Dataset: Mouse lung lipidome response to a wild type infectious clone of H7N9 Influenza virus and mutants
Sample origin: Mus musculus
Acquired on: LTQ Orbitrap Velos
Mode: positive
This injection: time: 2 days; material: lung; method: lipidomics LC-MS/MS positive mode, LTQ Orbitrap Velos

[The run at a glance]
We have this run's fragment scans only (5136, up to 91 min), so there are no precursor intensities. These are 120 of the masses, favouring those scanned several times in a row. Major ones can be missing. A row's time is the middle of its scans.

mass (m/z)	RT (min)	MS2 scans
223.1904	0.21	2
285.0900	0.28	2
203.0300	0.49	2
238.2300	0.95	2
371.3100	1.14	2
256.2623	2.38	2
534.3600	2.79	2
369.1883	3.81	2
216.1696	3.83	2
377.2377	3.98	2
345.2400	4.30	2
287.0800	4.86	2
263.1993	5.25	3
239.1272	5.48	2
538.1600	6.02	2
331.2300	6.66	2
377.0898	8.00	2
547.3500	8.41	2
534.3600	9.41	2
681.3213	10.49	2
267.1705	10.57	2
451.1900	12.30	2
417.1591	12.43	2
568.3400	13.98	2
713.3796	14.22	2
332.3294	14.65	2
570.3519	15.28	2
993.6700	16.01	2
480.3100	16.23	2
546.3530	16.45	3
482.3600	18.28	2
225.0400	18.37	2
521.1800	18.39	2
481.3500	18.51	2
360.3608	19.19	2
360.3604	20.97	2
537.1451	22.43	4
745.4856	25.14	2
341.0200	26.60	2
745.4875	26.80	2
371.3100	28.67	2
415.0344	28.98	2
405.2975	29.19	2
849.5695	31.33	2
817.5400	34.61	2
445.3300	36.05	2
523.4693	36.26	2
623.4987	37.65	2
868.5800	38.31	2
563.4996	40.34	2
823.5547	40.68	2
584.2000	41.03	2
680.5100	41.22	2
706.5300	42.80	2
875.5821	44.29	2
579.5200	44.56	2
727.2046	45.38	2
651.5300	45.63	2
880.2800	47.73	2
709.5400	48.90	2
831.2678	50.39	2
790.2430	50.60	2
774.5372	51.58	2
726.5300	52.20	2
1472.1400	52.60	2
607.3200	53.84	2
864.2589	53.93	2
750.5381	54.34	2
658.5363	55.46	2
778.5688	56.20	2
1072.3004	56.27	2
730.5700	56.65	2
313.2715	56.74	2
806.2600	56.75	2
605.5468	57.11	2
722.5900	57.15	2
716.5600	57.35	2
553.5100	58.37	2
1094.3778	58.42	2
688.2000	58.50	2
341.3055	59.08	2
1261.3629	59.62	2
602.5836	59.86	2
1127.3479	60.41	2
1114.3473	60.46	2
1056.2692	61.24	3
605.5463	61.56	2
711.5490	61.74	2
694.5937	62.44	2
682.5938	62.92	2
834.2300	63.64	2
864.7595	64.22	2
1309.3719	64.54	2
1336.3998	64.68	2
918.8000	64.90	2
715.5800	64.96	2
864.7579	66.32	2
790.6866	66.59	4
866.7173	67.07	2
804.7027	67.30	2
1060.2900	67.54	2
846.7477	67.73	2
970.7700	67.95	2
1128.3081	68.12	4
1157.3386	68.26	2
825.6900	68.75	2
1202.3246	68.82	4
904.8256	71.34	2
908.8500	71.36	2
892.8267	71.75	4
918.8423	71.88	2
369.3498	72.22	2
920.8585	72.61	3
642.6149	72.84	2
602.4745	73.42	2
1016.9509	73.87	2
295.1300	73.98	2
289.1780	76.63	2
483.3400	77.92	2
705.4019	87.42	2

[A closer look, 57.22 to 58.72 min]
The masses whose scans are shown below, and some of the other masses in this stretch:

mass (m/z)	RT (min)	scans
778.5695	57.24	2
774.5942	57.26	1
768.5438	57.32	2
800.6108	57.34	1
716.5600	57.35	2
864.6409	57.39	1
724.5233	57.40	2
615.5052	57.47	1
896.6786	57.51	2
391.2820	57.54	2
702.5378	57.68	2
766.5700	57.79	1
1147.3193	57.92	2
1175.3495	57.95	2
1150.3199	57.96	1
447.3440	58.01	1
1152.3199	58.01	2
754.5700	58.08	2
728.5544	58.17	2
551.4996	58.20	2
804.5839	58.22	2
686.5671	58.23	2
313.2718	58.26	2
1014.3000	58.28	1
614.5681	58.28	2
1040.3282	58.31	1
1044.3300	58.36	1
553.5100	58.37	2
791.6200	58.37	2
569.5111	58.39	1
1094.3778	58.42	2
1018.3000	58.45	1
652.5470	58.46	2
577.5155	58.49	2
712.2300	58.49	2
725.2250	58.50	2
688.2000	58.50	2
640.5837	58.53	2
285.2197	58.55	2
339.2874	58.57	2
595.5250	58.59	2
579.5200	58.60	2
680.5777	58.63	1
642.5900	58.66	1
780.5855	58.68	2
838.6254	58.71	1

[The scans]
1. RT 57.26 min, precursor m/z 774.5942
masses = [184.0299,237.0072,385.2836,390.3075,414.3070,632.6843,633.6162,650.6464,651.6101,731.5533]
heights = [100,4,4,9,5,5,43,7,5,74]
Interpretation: Ion formula probably C43H85NO8P+.
Fragment ions: m/z 385.2836 C22H42O3P+ | m/z 633.6162 C42H81O3+ | m/z 731.5533 C41H80O8P+ (C2H5N lost)

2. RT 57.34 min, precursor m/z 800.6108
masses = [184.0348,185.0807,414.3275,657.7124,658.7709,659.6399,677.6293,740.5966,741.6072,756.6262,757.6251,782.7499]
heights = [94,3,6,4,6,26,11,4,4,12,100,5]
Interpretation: Ion formula probably C45H87NO8P+. This scan alone may not settle the call.

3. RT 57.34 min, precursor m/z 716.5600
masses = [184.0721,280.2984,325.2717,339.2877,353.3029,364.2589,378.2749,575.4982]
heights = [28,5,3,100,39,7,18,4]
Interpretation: Candidate ion formulas, none certain: C40H78NO9+ 0.27.

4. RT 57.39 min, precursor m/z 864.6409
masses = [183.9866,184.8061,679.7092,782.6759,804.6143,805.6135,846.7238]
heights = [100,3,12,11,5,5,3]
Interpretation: Ion formula probably C50H91NO8P+.

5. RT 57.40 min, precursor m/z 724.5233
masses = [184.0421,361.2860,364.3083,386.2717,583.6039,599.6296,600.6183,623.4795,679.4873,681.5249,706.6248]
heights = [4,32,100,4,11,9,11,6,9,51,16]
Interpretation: Ion formula probably C41H75NO7P+. Likely class: Glycerophospholipids. This scan alone may not settle the call.

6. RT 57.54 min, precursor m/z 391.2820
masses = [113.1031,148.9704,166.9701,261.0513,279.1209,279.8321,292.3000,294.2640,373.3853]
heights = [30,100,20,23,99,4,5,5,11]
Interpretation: Ion formula C24H39O4+; adduct and structure open. This scan alone may not settle the call. Some main peaks are unassigned, so the spectrum may be mixed.

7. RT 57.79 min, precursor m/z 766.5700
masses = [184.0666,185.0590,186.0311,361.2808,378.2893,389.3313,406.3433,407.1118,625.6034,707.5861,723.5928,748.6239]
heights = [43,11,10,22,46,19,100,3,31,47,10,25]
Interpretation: Ion formula probably C44H81NO7P+.
Fragment ions: m/z 185.0590 C12H9O2+ | m/z 186.0311 C7H9NO3P+

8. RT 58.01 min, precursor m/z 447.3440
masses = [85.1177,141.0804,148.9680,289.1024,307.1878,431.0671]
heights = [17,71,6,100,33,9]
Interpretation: C28H47O4+; most likely C28H46O4 as [M+H]+. No structure assigned. Some main peaks are unassigned, so the spectrum may be mixed.

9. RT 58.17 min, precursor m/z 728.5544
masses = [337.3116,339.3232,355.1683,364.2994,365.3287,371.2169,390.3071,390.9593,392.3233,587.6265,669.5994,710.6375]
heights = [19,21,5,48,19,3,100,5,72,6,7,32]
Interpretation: Ion formula probably C41H79NO7P+. This scan alone may not settle the call.

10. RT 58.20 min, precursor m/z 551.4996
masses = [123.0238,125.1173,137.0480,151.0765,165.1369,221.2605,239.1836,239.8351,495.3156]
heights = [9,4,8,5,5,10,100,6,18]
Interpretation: Ion formula C35H67O4+; adduct and structure open. This scan alone may not settle the call.

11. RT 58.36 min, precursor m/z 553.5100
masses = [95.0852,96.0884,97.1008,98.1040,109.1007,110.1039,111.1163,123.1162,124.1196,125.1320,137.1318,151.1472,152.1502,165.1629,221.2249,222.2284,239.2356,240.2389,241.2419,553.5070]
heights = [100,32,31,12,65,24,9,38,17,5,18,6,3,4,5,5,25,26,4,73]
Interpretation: Low-mass fragments fit 151.1472 C11H19+, 137.1318 C10H17+, 125.1320 C9H17+, 123.1162 C9H15+, 111.1163 C8H15+, 109.1007 C8H13+, 97.1008 C7H13+, 95.0852 C7H11+.

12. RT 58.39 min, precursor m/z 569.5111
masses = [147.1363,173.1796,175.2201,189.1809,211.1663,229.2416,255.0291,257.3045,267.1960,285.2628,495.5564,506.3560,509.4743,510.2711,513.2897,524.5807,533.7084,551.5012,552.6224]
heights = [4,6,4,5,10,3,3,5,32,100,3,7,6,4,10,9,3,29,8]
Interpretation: Ion formula probably C35H69O5+.

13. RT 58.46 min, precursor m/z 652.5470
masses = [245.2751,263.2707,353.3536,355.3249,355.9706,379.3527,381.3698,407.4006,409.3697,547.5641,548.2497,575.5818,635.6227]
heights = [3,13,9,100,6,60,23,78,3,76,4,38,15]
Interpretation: Ion formula C39H74NO6+; adduct and structure open. This scan alone may not settle the call.

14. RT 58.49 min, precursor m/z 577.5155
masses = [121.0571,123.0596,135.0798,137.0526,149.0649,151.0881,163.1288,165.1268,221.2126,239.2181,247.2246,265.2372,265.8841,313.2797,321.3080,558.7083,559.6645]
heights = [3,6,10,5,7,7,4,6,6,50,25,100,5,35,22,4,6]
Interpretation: Ion formula C37H69O4+; adduct and structure open. This scan alone may not settle the call. Some main peaks are unassigned, so the spectrum may be mixed.

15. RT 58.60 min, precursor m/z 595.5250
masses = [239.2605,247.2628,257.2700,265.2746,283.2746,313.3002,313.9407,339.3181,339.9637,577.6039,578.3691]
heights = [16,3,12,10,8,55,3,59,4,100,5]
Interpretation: Ion formula probably C37H71O5+. This ion alone may not settle the call. Some main peaks are unassigned, so the spectrum may be mixed.

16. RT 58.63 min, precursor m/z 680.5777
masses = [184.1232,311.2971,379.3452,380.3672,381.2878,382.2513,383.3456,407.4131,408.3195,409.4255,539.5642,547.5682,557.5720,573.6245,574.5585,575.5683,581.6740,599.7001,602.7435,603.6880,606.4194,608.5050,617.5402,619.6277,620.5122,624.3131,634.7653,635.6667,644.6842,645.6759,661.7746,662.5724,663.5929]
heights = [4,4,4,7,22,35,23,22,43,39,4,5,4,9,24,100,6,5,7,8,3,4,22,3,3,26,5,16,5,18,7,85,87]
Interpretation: Ion formula probably C41H78NO6+.

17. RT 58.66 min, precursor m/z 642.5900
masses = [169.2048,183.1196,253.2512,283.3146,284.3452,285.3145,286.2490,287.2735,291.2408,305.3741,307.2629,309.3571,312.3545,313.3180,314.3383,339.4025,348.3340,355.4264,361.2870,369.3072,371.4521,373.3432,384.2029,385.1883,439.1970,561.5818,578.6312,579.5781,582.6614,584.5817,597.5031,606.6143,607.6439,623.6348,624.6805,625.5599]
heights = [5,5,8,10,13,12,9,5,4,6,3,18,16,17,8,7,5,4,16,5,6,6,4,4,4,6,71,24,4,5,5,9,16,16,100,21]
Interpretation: Ion formula probably C39H78NO5+. What was isolated is the M+2 isotope of that ion.

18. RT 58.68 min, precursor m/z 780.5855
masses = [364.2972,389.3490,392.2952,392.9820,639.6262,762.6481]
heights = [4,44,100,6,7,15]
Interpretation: Ion formula probably C45H83NO7P+.

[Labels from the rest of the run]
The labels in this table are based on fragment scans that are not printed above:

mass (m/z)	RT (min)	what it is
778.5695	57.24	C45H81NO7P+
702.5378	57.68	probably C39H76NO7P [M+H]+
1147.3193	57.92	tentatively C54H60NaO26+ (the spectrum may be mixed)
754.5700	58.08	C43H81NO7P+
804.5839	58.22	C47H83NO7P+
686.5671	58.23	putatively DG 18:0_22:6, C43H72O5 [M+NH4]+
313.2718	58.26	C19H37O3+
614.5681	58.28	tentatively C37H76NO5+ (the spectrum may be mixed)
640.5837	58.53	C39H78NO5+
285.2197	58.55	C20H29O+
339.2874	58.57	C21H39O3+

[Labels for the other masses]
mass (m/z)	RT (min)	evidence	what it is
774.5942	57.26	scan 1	tentatively C43H85NO8P+
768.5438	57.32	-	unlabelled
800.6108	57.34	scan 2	tentatively C45H87NO8P+
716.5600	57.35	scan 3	unlabelled
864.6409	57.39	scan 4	tentatively C50H91NO8P+
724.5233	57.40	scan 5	tentatively C41H75NO7P+
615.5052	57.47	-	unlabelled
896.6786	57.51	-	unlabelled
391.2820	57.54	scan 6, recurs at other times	probably C24H39O4+ (the spectrum may be mixed) (perhaps background, or a peak's tail)
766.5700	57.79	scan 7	tentatively C44H81NO7P+
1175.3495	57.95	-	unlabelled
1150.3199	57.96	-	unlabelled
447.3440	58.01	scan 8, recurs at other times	probably C28H46O4 [M+H]+ (the spectrum may be mixed) (perhaps background, or a peak's tail)
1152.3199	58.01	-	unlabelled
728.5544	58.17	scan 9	tentatively C41H79NO7P+
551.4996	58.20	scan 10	probably C35H67O4+
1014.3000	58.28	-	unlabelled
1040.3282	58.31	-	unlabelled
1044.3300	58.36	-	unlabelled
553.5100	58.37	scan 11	unlabelled
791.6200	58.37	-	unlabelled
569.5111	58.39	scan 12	tentatively C35H69O5+
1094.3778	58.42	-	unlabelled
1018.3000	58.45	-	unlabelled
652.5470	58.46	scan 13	probably C39H74NO6+
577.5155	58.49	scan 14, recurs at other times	probably C37H69O4+ (the spectrum may be mixed) (perhaps background, or a peak's tail)
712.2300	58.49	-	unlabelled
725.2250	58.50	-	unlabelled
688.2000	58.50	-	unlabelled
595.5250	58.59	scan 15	tentatively C37H71O5+ (the spectrum may be mixed)
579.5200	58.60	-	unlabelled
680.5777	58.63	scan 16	tentatively C41H78NO6+
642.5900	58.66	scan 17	perhaps an isotope peak of C39H78NO5+
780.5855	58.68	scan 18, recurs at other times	tentatively C45H83NO7P+ (perhaps background, or a peak's tail)
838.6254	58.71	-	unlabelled